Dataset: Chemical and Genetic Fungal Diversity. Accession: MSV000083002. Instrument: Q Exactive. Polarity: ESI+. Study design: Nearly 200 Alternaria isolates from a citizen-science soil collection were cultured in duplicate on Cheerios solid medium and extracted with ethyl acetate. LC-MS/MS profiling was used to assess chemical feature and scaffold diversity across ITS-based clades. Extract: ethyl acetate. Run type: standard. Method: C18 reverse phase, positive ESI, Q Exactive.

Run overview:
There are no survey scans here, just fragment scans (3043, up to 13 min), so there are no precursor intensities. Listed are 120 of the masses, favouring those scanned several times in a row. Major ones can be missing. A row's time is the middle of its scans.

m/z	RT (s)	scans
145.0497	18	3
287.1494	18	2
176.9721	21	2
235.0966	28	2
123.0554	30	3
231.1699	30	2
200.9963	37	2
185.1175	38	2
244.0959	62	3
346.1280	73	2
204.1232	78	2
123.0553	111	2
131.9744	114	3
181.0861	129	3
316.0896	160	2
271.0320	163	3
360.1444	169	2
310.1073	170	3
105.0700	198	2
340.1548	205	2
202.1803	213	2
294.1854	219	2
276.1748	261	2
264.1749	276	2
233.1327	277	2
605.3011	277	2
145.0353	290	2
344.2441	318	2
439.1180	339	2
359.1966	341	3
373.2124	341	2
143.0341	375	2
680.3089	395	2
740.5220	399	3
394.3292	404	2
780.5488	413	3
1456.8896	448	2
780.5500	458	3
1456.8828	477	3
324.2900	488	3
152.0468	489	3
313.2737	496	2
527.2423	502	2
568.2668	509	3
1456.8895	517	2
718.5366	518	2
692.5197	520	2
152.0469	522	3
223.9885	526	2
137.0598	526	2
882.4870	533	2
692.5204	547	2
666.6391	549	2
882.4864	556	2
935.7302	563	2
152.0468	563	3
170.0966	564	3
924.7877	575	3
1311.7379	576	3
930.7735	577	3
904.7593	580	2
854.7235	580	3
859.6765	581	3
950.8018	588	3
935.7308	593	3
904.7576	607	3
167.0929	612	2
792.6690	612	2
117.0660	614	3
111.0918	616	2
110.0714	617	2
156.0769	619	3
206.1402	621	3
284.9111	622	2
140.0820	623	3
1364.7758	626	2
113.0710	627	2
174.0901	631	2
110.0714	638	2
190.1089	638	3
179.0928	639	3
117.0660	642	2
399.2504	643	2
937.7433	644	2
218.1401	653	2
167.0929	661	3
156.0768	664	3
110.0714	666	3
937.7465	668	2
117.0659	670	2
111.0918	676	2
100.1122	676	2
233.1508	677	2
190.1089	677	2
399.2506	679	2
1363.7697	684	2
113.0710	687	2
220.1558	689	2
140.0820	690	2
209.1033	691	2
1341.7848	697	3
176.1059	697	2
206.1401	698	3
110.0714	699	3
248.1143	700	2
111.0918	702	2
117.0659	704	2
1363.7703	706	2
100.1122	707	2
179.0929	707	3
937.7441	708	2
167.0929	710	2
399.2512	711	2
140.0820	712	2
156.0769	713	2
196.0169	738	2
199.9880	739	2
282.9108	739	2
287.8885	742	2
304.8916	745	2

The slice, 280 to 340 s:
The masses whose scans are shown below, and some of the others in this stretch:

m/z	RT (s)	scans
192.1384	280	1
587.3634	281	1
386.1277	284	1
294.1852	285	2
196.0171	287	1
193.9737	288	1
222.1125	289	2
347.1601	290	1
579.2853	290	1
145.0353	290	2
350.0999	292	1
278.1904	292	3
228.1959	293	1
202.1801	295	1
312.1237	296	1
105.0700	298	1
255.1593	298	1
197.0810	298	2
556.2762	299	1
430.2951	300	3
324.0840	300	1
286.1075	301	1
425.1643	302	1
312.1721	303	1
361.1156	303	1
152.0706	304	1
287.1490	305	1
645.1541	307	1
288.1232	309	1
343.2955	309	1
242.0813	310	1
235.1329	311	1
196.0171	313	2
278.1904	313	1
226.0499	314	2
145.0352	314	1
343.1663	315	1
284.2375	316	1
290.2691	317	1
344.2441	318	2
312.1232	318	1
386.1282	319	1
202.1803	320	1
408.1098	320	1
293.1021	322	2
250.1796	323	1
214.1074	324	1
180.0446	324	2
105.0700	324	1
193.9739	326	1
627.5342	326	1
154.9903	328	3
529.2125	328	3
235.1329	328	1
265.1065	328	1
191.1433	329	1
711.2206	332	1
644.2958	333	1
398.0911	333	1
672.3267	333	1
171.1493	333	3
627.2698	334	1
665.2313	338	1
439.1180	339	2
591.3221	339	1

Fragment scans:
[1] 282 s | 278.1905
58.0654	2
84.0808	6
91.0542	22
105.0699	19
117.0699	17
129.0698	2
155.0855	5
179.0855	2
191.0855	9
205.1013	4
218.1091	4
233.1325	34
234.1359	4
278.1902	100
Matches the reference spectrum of Amitriptyline. Formula C20H23N, ion [M+H]+, structure CN(C)CCC=C1c2ccccc2CCc2ccccc21.

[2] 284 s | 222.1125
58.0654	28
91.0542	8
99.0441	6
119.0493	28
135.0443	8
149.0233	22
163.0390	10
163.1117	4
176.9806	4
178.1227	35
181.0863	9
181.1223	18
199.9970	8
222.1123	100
Composition C12H16NO3+; not identified further. Confidence 1.00.

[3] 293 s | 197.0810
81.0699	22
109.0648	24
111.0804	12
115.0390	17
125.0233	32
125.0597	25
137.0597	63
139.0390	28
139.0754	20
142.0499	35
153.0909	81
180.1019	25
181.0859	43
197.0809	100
Composition C10H13O4+; not identified further. Confidence 0.99.

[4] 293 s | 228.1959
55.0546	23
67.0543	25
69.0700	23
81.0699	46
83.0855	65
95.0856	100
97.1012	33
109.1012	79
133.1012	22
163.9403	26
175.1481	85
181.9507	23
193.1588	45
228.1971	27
Composition C13H26NO2+; not identified further. Confidence 1.00.

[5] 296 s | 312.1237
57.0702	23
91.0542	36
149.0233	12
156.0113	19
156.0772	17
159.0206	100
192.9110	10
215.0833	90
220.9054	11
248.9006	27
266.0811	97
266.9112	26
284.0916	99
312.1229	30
Neutral losses: C2H4 to 284.0916, C2H6O to 266.0811. Fragments with one fitting formula: 156.0772 C6H10N3O2+, 91.0542 C7H7+, 57.0702 C4H9+. Possible markers: 91.0542 (benzyl or tropylium).

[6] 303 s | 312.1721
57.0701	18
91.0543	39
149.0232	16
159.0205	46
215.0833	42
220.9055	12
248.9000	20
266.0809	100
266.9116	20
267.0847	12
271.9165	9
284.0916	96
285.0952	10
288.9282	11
Best ion formula, uncertain: C17H27ClNO2+. Much of the strong signal is not assigned to this ion.

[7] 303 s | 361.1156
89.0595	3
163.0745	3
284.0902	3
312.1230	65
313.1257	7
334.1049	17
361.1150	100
Neutral losses: HCN to 334.1049. Tentative formulas, best first: C14H22N2O7P+ 0.13.

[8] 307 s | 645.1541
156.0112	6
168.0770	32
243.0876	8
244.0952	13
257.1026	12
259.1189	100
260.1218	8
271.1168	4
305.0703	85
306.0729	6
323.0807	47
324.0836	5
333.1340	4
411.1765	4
Best ion formula, uncertain: C26H29N8O8S2+. Confidence 0.86.

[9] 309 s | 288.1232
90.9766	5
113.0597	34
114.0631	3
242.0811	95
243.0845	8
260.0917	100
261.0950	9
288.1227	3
Ion C16H18NO4+, likely [M+H]+ of C16H17NO4; structure open. Confidence 0.96.

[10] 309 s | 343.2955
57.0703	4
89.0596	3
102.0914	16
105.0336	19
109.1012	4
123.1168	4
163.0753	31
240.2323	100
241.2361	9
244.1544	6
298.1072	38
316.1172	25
Composition C19H39N2O3+; not identified further. Confidence 1.00.

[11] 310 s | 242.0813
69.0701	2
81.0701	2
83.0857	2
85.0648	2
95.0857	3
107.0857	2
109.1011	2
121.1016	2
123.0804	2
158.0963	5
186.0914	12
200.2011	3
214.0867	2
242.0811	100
Neutral losses: CO to 214.0867. Ion C14H12NO3+, likely [M+H]+ of C14H11NO3; structure open.

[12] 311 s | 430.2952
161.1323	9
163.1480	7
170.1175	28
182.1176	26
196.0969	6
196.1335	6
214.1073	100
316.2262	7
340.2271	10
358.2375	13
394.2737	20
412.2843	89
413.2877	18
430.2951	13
C26H39NO4, [M+H]+, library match (level 2). SMILES CCC(C)c1c(O)c(C(=O)C2C3C(C)CC(C)CC3C=CC2C2(C)OC2C)c(O)n1C

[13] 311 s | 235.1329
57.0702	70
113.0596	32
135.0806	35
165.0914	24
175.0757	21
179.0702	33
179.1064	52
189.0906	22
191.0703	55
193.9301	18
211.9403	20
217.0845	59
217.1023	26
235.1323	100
Ion C14H19O3+, likely [M+H]+ of C14H18O3; structure open. Confidence 0.94.
Candidates for C14H18O3 [M+H]+, with the chance of each: Stiripentol, CC(C)(C)C(O)C=Cc1ccc2c(c1)OCO2 (0.26); none of these (0.74)

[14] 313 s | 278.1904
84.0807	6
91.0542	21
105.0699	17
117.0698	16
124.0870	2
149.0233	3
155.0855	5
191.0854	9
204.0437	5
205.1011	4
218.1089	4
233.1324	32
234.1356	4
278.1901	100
Composition C20H24N+; not identified further. Confidence 1.00.

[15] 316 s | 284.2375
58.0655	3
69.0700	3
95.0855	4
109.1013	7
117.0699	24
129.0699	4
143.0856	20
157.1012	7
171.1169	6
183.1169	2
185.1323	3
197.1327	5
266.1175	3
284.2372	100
Ion C20H30N+, likely [M+H]+ of C20H29N; structure open. Confidence 0.90.
Candidates for C20H29N [M+H]+, with the chance of each: CN(C)CCC=C1c2ccccc2CCC2CCCCC12 (0.28); none of these (0.72)

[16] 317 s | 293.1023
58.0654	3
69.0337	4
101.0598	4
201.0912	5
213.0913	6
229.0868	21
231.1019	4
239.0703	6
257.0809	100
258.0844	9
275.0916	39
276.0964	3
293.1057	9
Altenuene, C15H16O6, [M+H]+, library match (level 2). SMILES C1C(O)C(O)C=C2c3cc(OC)cc(O)c3C(=O)OC12C

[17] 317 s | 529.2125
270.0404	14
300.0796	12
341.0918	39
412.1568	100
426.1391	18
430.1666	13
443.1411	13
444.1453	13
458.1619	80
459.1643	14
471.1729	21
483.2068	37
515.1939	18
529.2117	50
Neutral losses: CH2O2 to 483.2068.

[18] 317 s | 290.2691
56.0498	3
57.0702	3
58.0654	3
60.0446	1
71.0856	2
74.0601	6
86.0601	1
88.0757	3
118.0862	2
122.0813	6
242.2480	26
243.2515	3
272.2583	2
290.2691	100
Composition C16H36NO3+; not identified further. Confidence 0.99. Class: Organonitrogen compounds.

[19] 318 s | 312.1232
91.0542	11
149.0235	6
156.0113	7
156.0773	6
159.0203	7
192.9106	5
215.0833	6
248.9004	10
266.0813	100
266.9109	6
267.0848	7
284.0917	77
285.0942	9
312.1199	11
Neutral losses: C2H4 to 284.0917, C2H6O to 266.0813. Fragments with one fitting formula: 91.0542 C7H7+. Tentative formulas, best first: C18H18NO4+ 0.77.

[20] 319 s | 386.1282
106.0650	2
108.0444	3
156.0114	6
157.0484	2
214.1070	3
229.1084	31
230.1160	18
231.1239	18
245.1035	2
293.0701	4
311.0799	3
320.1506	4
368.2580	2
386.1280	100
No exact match. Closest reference: Sulfapyrazole, Cc1cc(NS(=O)(=O)c2ccc(N)cc2)n(-c2ccccc2)n1 ([M+H]+ 329.1067), shifted by +57.0215 (+C2H3NO). That gives C18H19N5O3S ([M+H]+). Treat the relationship as a lead only.

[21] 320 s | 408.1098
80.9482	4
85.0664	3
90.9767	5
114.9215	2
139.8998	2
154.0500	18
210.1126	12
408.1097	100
Comes out with scan 20, and the two masses fit one molecule, C18H19N5O3S, as [M+H]+ there and [M+Na]+ here. That would make the ion C18H19N5NaO3S+.

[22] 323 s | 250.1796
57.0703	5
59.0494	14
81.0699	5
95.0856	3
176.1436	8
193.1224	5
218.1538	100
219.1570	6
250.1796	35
Neutral losses: CH4O to 218.1538. Best ion formula, uncertain: C15H24NO2+. Confidence 0.74.

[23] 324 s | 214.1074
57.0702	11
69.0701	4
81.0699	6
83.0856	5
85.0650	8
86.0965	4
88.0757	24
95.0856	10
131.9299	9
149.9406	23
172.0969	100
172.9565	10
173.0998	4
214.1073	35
Neutral losses: C2H2O to 172.0969. Ion C10H16NO4+, likely [M+H]+ of C10H15NO4; structure open. Confidence 0.85.

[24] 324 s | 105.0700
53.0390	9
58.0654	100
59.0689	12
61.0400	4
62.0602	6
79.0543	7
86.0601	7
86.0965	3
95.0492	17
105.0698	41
Composition C8H9+; not identified further. May be an in-source fragment.

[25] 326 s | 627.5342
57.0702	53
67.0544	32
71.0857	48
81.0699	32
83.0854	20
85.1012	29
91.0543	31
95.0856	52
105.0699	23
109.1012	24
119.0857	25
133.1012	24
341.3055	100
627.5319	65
Ion C41H71O4+, likely [M+H-H2O]+ of C41H72O5; structure open. Confidence 0.79.

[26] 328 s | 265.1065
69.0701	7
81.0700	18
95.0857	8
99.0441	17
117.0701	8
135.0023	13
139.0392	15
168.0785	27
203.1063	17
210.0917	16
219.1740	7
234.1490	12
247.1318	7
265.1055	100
Fragments with one fitting formula: 139.0392 C7H7O3+, 117.0701 C9H9+, 99.0441 C5H7O2+, 95.0857 C7H11+, 81.0700 C6H9+. Tentative formulas, best first: C14H17O5+ 0.29.

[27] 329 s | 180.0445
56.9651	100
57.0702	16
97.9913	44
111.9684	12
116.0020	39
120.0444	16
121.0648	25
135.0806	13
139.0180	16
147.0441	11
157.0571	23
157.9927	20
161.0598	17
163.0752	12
Reads as calcium adduct ion (CaC6H10N3O+). This scan alone may not settle the call. Confidence 0.76.

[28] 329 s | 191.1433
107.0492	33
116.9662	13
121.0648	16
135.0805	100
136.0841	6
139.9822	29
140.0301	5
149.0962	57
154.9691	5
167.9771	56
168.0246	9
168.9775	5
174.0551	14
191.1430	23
Composition C13H19O+; not identified further. Confidence 0.99.

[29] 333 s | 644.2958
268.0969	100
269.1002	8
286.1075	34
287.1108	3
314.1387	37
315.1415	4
Tentative formulas, best first: C32H48NNaO9P+ 0.22.

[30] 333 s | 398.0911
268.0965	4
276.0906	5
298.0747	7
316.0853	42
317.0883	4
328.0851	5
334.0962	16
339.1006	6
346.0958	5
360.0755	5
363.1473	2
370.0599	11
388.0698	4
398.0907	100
Neutral losses: C2H4 to 370.0599. Tentative formulas, best first: C17H20NO8S+ 0.21.

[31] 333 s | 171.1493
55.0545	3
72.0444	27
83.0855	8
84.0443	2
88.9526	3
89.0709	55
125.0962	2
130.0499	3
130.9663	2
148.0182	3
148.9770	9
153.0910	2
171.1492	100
Tentatively 3-Cyclohexyl-1,1-dimethylurea, CN(C)C(=O)NC1CCCCC1 (C9H18N2O, [M+H]+). Confidence 0.63.
Candidates for C9H18N2O [M+H]+, with the chance of each: 3-Cyclohexyl-1,1-dimethylurea, CN(C)C(=O)NC1CCCCC1 (0.63); none of these (0.37)

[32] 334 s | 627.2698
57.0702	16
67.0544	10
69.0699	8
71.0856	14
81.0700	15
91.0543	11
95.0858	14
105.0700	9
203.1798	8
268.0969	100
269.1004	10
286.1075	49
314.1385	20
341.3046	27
Composition C36H39N2O8+; not identified further. This scan alone may not settle the call. Confidence 0.95.

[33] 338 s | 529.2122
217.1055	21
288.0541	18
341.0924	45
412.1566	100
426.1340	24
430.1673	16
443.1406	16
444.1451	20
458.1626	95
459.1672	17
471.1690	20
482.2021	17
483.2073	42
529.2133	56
Neutral losses: CH2O2 to 483.2073. Tentative formulas, best first: C26H33N4O6S+ 0.27.

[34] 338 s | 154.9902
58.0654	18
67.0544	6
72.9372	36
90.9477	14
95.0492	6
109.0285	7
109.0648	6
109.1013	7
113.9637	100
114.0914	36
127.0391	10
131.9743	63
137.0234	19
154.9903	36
Reads as iron adduct ion (FeC4H7N2O+). Confidence 0.93.

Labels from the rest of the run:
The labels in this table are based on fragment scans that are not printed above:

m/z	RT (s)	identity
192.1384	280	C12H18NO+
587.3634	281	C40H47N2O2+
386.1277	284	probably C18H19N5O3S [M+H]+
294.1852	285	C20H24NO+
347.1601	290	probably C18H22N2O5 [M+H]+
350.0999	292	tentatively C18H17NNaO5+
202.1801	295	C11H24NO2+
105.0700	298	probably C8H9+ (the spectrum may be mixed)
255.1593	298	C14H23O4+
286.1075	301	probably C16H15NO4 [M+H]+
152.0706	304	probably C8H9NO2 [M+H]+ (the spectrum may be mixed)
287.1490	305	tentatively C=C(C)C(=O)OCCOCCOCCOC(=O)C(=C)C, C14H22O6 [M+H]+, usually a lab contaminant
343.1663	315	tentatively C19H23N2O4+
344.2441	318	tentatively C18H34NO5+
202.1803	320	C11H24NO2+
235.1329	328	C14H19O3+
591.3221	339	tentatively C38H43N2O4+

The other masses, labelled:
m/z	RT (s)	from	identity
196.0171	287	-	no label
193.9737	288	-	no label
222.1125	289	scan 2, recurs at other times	C12H16NO3+ (perhaps background, or a peak's tail)
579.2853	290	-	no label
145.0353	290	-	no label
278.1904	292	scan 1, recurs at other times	putatively Amitriptyline, C20H23N [M+H]+ (perhaps background, or a peak's tail)
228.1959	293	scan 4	C13H26NO2+
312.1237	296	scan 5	no label
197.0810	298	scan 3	C10H13O4+
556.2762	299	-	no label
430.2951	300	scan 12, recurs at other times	putatively CCC(C)c1c(O)c(C(=O)C2C3C(C)CC(C)CC3C=CC2C2(C)OC2C)c(O)n1C, C26H39NO4 [M+H]+ (perhaps background, or a peak's tail)
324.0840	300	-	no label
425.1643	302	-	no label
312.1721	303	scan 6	tentatively C17H27ClNO2+ (the spectrum may be mixed)
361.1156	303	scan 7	no label
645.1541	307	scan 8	tentatively C26H29N8O8S2+
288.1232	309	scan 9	probably C16H17NO4 [M+H]+
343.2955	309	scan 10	C19H39N2O3+
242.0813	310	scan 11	probably C14H11NO3 [M+H]+
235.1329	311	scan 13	probably C14H18O3 [M+H]+
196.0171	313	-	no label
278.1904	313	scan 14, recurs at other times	C20H24N+ (perhaps background, or a peak's tail)
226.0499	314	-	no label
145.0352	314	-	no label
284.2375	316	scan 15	probably C20H29N [M+H]+
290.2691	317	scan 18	C16H36NO3+
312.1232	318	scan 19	no label
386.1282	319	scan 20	probably C18H19N5O3S [M+H]+
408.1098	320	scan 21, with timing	probably [M+Na]+ of the molecule that gives 386.1282 (C18H19N5O3S)
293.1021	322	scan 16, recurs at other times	putatively Altenuene, C15H16O6 [M+H]+ (perhaps background, or a peak's tail)
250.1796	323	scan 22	tentatively C15H24NO2+
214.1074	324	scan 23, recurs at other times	probably C10H15NO4 [M+H]+ (perhaps background, or a peak's tail)
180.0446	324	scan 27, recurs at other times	probably a calcium adduct ion (perhaps background, or a peak's tail)
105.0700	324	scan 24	probably C8H9+
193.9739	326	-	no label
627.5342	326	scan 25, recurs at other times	probably C41H72O5 [M+H-H2O]+ (perhaps background, or a peak's tail)
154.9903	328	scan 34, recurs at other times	probably an iron adduct ion (perhaps background, or a peak's tail)
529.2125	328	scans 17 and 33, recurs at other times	no label (perhaps background, or a peak's tail)
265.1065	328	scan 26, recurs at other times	no label (perhaps background, or a peak's tail)
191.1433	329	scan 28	C13H19O+
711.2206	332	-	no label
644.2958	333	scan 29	no label
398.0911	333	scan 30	no label
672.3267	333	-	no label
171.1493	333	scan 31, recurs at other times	tentatively 3-Cyclohexyl-1,1-dimethylurea, C9H18N2O [M+H]+ (perhaps background, or a peak's tail)
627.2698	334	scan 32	probably C36H39N2O8+
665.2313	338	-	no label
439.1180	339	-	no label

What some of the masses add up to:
- At 319 s, 2 masses probably come from one molecule, C18H19N5O3S: 386.1282 [M+H]+ and 408.1098 [M+Na]+.